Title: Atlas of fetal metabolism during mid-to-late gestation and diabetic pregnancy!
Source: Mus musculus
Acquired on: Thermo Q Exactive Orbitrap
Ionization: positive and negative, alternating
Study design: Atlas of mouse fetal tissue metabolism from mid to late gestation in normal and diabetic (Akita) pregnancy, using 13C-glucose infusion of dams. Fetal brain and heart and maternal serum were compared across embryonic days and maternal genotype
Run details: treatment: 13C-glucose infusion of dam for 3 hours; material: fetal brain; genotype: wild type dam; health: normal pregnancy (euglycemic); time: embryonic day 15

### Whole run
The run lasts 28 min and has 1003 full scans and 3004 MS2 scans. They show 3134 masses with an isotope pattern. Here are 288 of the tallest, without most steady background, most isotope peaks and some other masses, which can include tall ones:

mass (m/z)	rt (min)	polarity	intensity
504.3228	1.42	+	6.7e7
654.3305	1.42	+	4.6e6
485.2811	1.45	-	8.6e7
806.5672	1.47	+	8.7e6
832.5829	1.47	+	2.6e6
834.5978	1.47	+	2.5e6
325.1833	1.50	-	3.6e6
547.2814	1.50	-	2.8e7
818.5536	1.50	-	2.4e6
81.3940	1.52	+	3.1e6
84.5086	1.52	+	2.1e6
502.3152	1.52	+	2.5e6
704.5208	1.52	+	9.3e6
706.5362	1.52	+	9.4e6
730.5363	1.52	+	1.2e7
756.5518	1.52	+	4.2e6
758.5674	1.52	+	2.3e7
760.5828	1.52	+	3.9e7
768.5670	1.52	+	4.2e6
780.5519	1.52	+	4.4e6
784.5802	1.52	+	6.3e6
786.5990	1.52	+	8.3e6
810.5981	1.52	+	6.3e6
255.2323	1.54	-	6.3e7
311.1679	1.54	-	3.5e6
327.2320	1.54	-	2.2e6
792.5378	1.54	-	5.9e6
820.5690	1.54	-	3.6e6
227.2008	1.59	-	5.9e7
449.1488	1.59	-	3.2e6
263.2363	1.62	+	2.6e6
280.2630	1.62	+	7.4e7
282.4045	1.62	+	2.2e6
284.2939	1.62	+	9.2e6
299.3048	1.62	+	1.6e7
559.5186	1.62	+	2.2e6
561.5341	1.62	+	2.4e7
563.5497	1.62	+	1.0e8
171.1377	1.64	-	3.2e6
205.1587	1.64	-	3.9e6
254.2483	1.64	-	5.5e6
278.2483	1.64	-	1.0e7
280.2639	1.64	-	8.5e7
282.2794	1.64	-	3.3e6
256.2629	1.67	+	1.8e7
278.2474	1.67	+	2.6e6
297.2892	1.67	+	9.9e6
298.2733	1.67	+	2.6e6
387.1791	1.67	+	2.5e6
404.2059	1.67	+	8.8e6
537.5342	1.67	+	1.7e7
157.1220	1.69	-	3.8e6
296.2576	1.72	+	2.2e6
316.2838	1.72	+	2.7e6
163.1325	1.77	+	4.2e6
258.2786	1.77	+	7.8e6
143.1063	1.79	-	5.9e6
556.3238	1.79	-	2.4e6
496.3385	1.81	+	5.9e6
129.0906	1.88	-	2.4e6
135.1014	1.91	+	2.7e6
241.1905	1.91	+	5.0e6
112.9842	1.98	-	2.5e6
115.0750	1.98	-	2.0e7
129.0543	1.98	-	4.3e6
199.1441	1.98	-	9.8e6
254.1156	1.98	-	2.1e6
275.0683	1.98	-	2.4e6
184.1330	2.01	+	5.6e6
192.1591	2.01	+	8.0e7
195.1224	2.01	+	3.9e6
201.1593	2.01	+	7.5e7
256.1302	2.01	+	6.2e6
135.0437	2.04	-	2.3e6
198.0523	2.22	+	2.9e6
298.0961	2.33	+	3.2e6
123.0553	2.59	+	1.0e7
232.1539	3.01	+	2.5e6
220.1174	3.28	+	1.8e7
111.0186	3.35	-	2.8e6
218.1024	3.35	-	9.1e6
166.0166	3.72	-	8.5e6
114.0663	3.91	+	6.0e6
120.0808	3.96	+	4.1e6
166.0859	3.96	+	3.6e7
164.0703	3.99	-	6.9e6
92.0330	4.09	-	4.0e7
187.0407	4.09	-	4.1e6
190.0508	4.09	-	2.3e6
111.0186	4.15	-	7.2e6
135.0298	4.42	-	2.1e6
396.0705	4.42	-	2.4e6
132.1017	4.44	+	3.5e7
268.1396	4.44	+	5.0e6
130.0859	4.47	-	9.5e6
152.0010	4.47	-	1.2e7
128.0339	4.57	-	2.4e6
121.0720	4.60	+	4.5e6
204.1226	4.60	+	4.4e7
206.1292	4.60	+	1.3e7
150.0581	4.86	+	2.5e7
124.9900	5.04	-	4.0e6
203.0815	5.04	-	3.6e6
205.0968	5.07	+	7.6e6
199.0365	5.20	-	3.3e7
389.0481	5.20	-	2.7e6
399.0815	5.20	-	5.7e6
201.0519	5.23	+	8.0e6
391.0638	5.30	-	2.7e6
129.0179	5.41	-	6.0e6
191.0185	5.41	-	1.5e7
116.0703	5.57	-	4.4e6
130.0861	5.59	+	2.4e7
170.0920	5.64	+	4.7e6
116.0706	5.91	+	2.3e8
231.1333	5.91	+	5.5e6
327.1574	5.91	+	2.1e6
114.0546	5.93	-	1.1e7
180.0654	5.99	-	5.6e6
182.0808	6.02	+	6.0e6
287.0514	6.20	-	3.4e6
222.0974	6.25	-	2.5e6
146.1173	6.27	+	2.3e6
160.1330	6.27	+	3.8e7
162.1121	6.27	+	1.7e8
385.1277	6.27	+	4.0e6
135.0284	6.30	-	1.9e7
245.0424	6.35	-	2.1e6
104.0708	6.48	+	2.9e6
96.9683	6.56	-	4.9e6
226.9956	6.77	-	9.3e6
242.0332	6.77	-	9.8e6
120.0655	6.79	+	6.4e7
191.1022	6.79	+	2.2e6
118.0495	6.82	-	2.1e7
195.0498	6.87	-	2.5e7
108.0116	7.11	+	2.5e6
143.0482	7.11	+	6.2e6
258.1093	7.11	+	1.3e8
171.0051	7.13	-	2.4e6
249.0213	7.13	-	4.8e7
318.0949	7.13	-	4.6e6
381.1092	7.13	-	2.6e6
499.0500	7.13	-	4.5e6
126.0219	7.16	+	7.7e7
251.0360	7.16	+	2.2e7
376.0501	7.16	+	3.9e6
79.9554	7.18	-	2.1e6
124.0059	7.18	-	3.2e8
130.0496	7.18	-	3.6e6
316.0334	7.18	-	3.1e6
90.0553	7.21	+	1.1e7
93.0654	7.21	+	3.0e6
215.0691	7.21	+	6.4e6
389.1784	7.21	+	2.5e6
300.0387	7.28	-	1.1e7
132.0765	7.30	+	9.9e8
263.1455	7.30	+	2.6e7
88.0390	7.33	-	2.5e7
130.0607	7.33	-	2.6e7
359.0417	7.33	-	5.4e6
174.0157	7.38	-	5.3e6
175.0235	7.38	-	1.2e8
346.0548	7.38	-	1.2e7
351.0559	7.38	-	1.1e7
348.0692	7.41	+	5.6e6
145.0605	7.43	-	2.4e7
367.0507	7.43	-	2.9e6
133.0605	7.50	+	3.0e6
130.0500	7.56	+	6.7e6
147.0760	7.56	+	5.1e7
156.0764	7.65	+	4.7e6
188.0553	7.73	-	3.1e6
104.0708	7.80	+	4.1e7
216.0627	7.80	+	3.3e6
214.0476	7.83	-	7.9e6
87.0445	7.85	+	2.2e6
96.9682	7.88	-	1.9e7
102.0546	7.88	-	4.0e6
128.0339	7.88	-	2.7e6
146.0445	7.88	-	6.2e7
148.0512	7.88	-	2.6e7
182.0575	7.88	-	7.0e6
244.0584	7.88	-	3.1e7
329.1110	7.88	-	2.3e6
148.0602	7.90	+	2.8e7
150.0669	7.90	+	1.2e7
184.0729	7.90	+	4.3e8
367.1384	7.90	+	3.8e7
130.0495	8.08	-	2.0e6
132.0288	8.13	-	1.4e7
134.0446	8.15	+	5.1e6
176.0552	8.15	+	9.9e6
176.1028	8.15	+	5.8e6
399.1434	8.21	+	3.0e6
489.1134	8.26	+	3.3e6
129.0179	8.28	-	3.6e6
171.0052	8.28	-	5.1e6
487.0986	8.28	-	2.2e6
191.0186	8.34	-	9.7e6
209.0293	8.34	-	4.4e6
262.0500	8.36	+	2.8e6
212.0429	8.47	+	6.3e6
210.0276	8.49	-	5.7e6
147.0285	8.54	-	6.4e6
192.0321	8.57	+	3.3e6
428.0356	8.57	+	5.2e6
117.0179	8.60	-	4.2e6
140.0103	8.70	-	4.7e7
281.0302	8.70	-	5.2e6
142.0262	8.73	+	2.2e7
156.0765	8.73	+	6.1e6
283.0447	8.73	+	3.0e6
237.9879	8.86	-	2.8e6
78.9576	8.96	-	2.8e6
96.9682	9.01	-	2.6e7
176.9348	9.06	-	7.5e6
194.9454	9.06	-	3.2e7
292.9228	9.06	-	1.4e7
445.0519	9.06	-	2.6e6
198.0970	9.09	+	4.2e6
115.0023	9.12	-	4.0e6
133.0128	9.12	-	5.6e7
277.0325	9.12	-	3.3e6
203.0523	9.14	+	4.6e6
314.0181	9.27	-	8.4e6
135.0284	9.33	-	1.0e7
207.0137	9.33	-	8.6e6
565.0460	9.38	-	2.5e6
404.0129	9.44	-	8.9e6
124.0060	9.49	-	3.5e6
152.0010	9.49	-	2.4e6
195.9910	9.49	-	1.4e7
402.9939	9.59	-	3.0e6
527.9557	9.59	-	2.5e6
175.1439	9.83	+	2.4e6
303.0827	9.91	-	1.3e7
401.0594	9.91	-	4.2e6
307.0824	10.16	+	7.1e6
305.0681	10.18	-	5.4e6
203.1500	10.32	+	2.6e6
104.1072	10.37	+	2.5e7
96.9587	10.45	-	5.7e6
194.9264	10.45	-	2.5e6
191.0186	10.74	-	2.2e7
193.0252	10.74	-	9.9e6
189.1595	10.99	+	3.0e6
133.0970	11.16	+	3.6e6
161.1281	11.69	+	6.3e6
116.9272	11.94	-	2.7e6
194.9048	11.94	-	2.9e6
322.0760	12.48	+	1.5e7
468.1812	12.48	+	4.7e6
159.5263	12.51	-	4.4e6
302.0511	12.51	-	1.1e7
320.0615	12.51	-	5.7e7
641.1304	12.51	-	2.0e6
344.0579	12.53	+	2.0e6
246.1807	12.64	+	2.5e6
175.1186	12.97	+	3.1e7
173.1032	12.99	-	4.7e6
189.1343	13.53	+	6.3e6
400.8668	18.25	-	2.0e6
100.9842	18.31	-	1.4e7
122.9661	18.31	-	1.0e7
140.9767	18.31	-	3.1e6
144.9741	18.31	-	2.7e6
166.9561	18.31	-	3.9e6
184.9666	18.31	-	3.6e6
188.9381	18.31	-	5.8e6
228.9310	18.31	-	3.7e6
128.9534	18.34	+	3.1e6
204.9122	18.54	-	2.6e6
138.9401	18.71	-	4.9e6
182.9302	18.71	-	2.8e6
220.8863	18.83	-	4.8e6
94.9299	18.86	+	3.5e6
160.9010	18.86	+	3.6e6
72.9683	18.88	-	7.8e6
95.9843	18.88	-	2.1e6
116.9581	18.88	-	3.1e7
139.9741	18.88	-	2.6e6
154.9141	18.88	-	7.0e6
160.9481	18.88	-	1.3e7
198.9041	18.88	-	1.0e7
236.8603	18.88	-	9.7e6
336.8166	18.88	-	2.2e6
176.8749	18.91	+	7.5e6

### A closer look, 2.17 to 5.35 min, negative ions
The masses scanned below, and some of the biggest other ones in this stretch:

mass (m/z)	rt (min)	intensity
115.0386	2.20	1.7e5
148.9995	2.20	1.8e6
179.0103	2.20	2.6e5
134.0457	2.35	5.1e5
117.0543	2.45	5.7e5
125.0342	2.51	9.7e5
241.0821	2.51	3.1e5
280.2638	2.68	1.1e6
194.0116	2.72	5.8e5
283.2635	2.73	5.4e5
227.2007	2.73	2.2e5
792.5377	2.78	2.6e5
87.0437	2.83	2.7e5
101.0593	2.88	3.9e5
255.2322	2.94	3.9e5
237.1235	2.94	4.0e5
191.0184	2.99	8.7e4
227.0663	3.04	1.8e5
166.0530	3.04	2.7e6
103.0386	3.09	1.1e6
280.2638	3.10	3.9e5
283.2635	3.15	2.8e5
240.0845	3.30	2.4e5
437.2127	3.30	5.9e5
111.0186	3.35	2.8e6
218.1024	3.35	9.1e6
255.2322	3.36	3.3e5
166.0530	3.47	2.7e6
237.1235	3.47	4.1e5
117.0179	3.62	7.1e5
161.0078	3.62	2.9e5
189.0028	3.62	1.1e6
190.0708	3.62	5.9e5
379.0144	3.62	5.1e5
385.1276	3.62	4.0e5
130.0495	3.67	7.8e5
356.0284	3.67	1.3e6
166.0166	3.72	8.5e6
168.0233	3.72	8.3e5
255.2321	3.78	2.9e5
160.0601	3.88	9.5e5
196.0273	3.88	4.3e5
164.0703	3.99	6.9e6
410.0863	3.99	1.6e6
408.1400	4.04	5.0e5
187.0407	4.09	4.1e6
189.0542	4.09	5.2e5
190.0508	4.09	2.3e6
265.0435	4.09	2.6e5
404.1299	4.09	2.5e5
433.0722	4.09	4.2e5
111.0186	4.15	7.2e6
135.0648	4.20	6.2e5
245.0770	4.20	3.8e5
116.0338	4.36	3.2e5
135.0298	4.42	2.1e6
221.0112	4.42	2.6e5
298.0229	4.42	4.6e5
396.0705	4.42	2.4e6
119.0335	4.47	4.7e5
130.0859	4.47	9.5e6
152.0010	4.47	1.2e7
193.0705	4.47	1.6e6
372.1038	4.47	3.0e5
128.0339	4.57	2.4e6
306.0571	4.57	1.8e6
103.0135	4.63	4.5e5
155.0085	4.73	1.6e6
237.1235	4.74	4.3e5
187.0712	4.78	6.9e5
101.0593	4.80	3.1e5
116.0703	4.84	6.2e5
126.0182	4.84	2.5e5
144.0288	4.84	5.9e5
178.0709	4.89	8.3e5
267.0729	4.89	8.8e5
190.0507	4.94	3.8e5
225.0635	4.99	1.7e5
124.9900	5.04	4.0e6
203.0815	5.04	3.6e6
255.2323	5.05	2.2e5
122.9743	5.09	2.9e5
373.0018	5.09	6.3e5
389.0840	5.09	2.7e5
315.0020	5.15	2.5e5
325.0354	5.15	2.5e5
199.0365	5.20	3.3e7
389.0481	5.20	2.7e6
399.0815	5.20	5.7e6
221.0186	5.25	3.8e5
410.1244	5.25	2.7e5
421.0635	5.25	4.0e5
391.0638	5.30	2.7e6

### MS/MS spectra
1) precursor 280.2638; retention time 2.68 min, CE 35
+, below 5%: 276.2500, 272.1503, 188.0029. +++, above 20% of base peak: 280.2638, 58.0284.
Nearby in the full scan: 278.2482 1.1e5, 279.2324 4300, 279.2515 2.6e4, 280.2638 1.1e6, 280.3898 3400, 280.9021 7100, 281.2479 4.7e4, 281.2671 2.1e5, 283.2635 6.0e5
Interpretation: Tentative composition C18H34NO-.

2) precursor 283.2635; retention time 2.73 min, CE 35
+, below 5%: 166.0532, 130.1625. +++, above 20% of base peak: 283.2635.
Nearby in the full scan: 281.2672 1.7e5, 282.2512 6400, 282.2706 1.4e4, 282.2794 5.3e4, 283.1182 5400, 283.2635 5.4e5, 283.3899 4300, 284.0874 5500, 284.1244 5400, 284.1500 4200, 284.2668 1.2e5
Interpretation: Composition C18H35O2-; not identified further. A better scan would help confirm this.

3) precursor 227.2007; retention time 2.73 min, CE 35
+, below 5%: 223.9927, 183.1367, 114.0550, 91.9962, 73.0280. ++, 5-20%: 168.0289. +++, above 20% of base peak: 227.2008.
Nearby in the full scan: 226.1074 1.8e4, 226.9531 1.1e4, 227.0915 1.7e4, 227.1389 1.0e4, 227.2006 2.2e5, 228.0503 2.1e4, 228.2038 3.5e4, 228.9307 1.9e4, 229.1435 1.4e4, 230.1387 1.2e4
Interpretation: Tentative composition C14H27O2-. A better scan would help confirm this.

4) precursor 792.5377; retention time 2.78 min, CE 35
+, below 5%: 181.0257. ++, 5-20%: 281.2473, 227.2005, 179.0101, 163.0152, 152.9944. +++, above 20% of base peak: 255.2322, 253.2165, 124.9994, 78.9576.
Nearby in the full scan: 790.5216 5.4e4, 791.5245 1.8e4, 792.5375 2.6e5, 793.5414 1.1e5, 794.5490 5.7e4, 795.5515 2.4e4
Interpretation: Tentatively CCCCCCCCCCCCCCCC(=O)OCC(COP(=O)(O)OCCNC(=O)OCCOC)OC(=O)CCCCCCCCCCCCCCC or a related isomer (C41H80NO11P, [M-H]-).
Fragment ions: 281.2473 C18H33O2-; 255.2322 C16H31O2-; 253.2165 C16H29O2-

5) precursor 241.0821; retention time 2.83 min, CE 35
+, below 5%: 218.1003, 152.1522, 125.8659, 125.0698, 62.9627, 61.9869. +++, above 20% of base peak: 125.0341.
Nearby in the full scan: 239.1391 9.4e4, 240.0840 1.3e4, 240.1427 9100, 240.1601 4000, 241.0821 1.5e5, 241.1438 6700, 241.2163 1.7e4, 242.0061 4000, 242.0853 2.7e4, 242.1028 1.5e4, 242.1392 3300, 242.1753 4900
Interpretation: [M-H]- of C10H14N2O5, probably Thymidine, Cc1cn(C2CC(O)C(CO)O2)c(=O)[nH]c1=O.

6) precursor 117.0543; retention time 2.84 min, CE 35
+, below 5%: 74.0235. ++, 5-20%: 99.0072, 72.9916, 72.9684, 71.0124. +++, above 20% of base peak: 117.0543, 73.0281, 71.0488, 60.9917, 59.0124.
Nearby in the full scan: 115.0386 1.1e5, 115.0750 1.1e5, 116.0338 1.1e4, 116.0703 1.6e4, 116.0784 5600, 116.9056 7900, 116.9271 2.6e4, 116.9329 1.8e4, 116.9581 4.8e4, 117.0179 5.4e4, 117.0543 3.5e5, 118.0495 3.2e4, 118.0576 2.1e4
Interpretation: Precursor loses CH2O2 to 71.0488, C2H6O to 71.0124, C4H8 to 60.9917.

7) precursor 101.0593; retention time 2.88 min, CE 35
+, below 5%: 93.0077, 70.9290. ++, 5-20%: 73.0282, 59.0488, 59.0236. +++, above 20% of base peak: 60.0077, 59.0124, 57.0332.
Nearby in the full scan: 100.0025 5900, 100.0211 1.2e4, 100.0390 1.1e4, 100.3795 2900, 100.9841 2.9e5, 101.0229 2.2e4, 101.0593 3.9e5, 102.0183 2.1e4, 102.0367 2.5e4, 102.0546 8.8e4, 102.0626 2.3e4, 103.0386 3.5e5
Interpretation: Precursor loses C2H2O to 59.0488, C3H6 to 59.0124.

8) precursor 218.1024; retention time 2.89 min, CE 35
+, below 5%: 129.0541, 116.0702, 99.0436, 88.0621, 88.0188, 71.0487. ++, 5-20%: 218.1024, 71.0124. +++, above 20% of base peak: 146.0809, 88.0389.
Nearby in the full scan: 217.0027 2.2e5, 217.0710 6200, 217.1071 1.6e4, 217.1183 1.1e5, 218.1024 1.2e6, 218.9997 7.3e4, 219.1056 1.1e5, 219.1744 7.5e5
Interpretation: Composition C9H16NO5-; not identified further.

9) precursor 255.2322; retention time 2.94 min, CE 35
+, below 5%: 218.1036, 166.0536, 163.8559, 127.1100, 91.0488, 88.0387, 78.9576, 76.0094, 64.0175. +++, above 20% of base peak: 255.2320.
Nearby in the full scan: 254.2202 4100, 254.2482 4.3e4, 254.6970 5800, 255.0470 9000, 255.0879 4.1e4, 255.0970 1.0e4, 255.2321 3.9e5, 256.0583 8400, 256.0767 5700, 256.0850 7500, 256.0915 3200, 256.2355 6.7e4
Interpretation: Tentative composition C16H31O2-.

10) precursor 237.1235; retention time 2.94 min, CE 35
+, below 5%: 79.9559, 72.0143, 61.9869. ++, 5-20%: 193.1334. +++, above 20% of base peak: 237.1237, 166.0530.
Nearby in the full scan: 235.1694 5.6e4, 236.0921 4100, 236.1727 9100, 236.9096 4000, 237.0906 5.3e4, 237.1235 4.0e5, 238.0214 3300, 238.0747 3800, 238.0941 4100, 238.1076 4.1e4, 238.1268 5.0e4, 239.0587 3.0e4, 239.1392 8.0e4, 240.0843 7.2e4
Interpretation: Tentative composition C12H17N2O3-. A better scan would help confirm this.

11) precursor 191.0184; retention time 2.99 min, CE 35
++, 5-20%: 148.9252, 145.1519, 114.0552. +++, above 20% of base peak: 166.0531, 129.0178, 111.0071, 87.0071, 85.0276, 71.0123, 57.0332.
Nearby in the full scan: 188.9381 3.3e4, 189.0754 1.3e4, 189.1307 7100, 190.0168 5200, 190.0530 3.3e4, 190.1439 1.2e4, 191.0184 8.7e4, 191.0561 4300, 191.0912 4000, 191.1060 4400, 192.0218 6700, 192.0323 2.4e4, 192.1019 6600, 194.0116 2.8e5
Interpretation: C6H7O7-; most likely C6H8O7 as [M-H]-. No structure assigned. Some main peaks are unassigned, so the spectrum may be mixed.

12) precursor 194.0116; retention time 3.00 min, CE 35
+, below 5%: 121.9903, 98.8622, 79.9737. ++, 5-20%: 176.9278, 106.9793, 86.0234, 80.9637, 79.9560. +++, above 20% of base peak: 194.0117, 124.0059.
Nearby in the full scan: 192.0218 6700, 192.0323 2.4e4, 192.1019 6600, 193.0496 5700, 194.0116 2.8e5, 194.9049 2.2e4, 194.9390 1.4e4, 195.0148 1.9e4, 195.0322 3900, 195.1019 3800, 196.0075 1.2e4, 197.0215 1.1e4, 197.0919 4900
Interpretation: C5H8NO5S-; most likely C5H9NO5S as [M-H]-. No structure assigned.

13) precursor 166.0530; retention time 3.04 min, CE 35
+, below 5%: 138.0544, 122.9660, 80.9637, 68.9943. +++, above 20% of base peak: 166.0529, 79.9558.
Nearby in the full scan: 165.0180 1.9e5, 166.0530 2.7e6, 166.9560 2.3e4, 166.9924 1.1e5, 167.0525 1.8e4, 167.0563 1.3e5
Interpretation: Likely inorganic or metal-containing ion. A better scan would help confirm this.

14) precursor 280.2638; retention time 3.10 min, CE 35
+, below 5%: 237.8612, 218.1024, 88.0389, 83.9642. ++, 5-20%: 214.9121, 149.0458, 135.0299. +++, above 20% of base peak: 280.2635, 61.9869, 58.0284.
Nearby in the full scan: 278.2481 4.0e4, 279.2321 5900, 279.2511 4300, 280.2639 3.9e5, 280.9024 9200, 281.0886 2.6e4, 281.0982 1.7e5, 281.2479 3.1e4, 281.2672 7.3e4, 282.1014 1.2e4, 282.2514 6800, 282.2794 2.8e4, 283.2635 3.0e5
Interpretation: Composition C18H34NO-; not identified further. A better scan would help confirm this. Some main peaks are unassigned, so the spectrum may be mixed.

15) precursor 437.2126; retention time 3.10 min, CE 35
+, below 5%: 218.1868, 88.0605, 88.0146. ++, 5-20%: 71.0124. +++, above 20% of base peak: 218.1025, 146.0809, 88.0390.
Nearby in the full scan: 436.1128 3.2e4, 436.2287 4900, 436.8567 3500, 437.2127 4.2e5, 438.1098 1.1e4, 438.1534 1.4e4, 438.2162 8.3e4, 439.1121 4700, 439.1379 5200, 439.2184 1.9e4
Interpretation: This mass peaks at the same time as that of scan 8, and together they fit one molecule, C9H17NO5, as [M-H]- there and [2M-H]- here. The ion is then C18H33N2O10-.

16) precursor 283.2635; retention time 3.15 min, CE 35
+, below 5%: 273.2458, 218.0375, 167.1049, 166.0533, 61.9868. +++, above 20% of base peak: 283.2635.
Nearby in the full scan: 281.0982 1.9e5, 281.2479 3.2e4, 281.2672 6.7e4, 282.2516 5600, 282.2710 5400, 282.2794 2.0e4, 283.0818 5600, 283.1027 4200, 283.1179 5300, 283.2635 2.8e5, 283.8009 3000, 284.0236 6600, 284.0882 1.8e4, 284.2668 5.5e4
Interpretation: Composition C18H35O2-; not identified further.

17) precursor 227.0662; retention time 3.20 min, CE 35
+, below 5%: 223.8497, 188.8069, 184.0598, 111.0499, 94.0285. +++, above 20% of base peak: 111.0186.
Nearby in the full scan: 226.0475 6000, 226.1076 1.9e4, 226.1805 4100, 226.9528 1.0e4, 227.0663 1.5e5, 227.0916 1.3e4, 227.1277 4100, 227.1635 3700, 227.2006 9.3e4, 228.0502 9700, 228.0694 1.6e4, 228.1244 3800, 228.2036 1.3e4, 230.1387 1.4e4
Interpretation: [M-H]- of C9H12N2O5, probably deoxyuridine, O=c1ccn(C2CC(O)C(CO)O2)c(=O)[nH]1.

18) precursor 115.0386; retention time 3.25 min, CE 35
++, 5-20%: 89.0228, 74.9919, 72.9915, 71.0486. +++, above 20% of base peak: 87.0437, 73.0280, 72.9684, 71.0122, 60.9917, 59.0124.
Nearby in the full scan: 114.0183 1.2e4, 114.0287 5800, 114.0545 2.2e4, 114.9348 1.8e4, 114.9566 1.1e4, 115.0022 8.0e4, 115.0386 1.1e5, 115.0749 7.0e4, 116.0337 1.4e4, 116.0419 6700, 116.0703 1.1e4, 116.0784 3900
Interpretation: Precursor loses CO to 87.0437, C2H2O to 73.0280. The spectrum may be mixed.

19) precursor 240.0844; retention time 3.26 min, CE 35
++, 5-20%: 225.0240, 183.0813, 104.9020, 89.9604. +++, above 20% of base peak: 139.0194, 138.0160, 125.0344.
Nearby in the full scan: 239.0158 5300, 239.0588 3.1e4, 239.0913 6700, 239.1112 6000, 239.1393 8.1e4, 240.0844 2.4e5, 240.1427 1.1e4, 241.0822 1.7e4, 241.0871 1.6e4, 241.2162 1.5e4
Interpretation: This mass peaks at the same time as that of scan 8, and the two masses fit one molecule, C9H17NO5, as [M-H]- there and [M+Na-2H]- here. The ion is then C9H15NNaO5-.

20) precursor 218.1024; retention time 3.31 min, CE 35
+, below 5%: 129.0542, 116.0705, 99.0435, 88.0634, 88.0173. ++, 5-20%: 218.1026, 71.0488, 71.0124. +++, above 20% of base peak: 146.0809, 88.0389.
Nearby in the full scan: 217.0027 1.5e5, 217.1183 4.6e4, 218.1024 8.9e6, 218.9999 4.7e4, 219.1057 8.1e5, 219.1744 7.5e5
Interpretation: pantothenic acid, CC(C)(CO)C(O)C(=O)NCCC(=O)O; C9H17NO5, [M-H]-. No standard was run.

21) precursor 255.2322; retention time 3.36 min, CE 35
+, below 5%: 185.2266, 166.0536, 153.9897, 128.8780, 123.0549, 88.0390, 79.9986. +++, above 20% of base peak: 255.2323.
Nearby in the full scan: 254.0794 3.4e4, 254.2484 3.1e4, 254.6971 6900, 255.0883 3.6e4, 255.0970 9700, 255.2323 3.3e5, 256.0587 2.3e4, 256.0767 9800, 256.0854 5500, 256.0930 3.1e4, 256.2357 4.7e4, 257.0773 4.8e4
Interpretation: Composition C16H31O2-; not identified further.

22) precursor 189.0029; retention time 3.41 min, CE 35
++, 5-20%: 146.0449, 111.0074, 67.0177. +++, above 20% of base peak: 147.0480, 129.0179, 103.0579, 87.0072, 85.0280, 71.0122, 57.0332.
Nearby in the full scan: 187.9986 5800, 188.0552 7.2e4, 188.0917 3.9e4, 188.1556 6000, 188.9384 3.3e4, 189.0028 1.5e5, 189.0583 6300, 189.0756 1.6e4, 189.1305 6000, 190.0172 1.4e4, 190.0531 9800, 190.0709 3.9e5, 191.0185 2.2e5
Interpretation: Tentative composition C6H5O7-. A better scan would help confirm this.

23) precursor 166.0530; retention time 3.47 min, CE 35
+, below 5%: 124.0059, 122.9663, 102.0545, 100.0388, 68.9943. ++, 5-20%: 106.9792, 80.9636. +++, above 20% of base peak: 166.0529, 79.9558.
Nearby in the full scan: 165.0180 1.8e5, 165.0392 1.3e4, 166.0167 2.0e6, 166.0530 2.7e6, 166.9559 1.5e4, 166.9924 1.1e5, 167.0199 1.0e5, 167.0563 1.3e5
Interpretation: Likely inorganic or metal-containing ion. A better scan would help confirm this.

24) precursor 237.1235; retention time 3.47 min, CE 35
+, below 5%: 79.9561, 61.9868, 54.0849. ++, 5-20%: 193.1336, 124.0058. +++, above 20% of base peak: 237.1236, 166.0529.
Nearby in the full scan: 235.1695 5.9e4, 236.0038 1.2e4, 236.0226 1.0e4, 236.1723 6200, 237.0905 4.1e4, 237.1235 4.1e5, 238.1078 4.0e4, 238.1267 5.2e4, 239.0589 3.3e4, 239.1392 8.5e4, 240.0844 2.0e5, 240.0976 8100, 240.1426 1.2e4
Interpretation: Tentative composition C12H17N2O3-. A better scan would help confirm this.

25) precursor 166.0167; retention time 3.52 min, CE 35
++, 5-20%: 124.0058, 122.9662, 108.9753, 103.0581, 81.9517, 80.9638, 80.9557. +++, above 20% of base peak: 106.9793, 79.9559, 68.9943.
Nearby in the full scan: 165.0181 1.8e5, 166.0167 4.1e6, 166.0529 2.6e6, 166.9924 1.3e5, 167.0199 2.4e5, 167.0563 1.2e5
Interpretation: Likely inorganic or metal-containing ion.

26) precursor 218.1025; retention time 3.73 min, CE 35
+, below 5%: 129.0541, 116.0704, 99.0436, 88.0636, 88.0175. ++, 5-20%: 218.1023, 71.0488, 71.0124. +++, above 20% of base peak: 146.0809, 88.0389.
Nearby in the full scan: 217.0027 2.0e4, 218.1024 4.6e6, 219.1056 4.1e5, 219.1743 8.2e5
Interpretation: pantothenic acid, CC(C)(CO)C(O)C(=O)NCCC(=O)O; C9H17NO5, [M-H]-. No standard was run.

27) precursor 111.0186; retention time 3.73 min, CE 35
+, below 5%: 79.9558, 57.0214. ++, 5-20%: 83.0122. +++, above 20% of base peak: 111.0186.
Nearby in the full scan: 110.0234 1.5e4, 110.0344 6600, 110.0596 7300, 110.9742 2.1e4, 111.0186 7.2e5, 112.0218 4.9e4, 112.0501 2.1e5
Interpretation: Likely inorganic or metal-containing ion. A better scan would help confirm this.

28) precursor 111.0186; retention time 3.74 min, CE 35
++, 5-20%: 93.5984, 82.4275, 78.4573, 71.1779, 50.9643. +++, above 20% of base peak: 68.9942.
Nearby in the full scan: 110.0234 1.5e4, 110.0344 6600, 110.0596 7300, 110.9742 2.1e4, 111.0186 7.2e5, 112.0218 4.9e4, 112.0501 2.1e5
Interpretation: Likely inorganic or metal-containing ion. A better scan would help confirm this.

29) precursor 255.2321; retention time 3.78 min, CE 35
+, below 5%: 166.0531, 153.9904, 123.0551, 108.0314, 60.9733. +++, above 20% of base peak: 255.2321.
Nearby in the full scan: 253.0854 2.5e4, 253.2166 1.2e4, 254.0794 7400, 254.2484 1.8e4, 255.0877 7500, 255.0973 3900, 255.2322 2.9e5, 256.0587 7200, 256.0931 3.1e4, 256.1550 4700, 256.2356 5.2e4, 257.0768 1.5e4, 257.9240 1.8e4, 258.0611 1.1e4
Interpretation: C16H31O2-; most likely C16H32O2 as [M-H]-. No structure assigned.

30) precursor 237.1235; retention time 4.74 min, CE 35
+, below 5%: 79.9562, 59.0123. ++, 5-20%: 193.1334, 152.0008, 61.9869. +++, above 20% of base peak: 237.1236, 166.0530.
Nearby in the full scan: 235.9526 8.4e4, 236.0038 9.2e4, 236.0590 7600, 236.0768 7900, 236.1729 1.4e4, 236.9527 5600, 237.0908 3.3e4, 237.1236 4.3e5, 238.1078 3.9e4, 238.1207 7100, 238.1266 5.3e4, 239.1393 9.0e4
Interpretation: Tentative composition C12H17N2O3-. A better scan would help confirm this.

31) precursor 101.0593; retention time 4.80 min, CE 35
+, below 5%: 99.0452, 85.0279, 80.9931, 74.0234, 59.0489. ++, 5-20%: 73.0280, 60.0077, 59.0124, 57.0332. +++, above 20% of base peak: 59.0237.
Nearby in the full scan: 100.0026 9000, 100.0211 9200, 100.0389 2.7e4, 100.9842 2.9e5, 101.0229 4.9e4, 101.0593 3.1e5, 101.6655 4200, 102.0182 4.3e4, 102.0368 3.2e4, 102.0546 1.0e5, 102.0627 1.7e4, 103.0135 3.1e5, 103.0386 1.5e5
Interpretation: No confident match or formula. The spectrum may be mixed.

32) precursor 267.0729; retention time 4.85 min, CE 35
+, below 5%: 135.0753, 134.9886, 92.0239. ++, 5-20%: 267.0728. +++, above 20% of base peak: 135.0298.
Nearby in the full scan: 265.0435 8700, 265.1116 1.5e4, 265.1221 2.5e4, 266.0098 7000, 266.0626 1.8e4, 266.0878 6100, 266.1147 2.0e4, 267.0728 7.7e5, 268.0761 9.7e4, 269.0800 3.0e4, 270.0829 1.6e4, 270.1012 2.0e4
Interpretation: Tentatively Inosine, O=c1nc[nH]c2c1ncn2C1OC(CO)C(O)C1O or a related isomer (C10H12N4O5, [M-H]-).
Fragment ions: 267.0728 C10H11N4O5- (precursor); 135.0298 C4H7O5-
Candidates for C10H12N4O5 [M-H]-, with the chance of each: Inosine, O=c1nc[nH]c2c1ncn2C1OC(CO)C(O)C1O, p=0.48; Allopurinol riboside, OCC1OC(n2ncc3c(O)ncnc32)C(O)C1O, p=0.06; 2-(hydroxymethyl)-5-(7H-purin-6-yloxy)oxolane-3,4-diol, OCC1OC(Oc2ncnc3nc[nH]c23)C(O)C1O, p=0.04; 2-(hydroxymethyl)-5-(2-hydroxypurin-9-yl)oxolane-3,4-diol, O=c1nc2c(c[nH]1)ncn2C1OC(CO)C(O)C1O, p=0.04; not listed, p=0.38

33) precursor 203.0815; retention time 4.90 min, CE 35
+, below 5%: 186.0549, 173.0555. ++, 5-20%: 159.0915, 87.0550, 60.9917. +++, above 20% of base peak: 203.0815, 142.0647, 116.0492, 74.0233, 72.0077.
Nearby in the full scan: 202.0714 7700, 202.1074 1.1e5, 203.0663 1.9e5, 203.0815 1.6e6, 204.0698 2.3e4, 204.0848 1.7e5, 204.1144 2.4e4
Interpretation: Tentative composition C11H11N2O2-. This spectrum alone may not be enough to confirm it.

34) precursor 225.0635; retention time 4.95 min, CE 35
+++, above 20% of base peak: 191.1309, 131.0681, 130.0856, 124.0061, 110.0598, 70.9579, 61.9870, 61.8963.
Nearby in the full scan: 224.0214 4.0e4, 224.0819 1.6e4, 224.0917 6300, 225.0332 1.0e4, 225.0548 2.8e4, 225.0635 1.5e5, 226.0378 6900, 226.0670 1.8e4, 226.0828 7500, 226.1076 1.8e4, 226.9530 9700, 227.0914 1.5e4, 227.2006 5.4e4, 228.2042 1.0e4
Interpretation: Composition C11H10N2NaO2-; not identified further. Another ion of the same compound would help confirm this. Some main peaks are unassigned, so the spectrum may be mixed.

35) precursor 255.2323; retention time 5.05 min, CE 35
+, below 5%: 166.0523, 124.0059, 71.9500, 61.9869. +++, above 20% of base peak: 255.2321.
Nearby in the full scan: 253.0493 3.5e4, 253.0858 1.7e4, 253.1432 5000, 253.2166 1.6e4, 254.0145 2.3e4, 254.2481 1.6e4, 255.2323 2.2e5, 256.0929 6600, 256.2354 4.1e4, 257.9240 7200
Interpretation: Tentative composition C16H31O2-.

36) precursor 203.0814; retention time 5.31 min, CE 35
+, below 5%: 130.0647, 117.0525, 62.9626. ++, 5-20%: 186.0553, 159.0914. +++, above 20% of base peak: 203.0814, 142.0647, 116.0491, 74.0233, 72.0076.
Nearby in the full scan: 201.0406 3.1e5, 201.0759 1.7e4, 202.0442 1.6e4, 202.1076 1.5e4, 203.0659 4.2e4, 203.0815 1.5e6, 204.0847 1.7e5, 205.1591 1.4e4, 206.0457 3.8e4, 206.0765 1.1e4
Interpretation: Tentative composition C11H11N2O2-. This spectrum alone may not be enough to confirm it.

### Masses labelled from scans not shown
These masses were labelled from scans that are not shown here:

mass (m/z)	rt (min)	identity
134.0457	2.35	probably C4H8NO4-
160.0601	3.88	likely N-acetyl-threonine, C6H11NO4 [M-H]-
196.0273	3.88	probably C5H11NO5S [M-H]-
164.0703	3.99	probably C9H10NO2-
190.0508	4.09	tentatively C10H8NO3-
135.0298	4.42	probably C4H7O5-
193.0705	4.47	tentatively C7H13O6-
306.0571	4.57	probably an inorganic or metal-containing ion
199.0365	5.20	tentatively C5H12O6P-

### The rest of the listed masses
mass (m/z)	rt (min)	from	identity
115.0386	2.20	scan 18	unknown
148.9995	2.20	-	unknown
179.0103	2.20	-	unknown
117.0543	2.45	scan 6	unknown
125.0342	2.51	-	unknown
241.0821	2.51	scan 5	likely Thymidine, C10H14N2O5 [M-H]-
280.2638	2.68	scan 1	tentatively C18H34NO-
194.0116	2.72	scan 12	probably C5H9NO5S [M-H]-
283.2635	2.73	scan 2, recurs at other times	probably C18H35O2- (perhaps background, or a peak's tail)
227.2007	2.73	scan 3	tentatively C14H27O2-
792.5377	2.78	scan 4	tentatively CCCCCCCCCCCCCCCC(=O)OCC(COP(=O)(O)OCCNC(=O)OCCOC)OC(=O)CCCCCCCCCCCCCCC or an isomer, C41H80NO11P [M-H]-
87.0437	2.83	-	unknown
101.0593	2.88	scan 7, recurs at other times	unknown (perhaps background, or a peak's tail)
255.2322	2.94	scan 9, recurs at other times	tentatively C16H31O2- (perhaps background, or a peak's tail)
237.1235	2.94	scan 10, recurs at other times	tentatively C12H17N2O3- (perhaps background, or a peak's tail)
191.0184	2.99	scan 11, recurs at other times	probably C6H8O7 [M-H]- (the spectrum may be mixed) (perhaps background, or a peak's tail)
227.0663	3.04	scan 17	likely deoxyuridine, C9H12N2O5 [M-H]-
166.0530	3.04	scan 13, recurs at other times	probably an inorganic or metal-containing ion (perhaps background, or a peak's tail)
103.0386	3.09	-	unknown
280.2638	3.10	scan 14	probably C18H34NO- (the spectrum may be mixed)
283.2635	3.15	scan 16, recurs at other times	probably C18H35O2- (perhaps background, or a peak's tail)
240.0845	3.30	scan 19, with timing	probably [M+Na-2H]- of the molecule that gives 218.1024 (likely pantothenic acid)
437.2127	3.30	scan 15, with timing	probably [2M-H]- of the molecule that gives 218.1024 (likely pantothenic acid)
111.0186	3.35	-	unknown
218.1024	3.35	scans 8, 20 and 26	likely pantothenic acid, C9H17NO5 [M-H]-
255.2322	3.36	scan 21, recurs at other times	probably C16H31O2- (perhaps background, or a peak's tail)
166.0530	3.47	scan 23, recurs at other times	probably an inorganic or metal-containing ion (perhaps background, or a peak's tail)
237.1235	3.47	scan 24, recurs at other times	tentatively C12H17N2O3- (perhaps background, or a peak's tail)
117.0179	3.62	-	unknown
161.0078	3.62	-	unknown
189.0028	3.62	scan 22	tentatively C6H5O7-
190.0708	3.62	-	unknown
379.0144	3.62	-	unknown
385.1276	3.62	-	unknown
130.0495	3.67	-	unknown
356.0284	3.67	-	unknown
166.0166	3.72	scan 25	probably an inorganic or metal-containing ion
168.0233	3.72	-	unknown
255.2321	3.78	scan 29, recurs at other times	probably C16H32O2 [M-H]- (perhaps background, or a peak's tail)
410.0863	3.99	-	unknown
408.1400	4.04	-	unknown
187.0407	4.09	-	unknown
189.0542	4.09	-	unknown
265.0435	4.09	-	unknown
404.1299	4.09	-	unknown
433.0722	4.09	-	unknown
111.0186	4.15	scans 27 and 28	probably an inorganic or metal-containing ion
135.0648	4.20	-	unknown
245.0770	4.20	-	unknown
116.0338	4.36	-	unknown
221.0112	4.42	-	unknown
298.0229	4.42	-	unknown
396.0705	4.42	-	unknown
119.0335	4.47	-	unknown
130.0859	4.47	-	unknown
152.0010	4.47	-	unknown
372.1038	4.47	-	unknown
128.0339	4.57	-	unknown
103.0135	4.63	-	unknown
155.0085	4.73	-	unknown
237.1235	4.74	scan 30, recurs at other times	tentatively C12H17N2O3- (perhaps background, or a peak's tail)
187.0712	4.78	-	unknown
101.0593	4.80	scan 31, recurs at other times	unknown (perhaps background, or a peak's tail)
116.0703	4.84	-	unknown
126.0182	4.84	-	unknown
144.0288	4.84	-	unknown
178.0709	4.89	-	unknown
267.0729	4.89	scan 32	tentatively Inosine or an isomer, C10H12N4O5 [M-H]-
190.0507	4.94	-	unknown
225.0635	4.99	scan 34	probably C11H10N2NaO2- (the spectrum may be mixed)
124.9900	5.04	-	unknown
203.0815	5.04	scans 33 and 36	tentatively C11H11N2O2-
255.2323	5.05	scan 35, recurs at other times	tentatively C16H31O2- (perhaps background, or a peak's tail)
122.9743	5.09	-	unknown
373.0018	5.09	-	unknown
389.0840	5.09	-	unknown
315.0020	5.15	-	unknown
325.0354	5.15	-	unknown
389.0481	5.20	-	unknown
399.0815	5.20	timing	probably [2M-H]- of the molecule that gives 199.0365 (tentatively C5H13O6P)
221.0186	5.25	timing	probably [M+Na-2H]- of the molecule that gives 199.0365 (tentatively C5H13O6P)
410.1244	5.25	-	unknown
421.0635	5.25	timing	probably [2M+Na-2H]- of the molecule that gives 199.0365 (tentatively C5H13O6P)
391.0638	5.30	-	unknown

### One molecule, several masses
- At 3.35 min, 3 masses probably come from one molecule, likely pantothenic acid (C9H17NO5): 218.1024 [M-H]-, 240.0845 [M+Na-2H]- and 437.2127 [2M-H]-.
- At 5.20 min, 4 masses probably come from one molecule, C5H13O6P: 199.0365 [M-H]-, 221.0186 [M+Na-2H]-, 399.0815 [2M-H]- and 421.0635 [2M+Na-2H]-.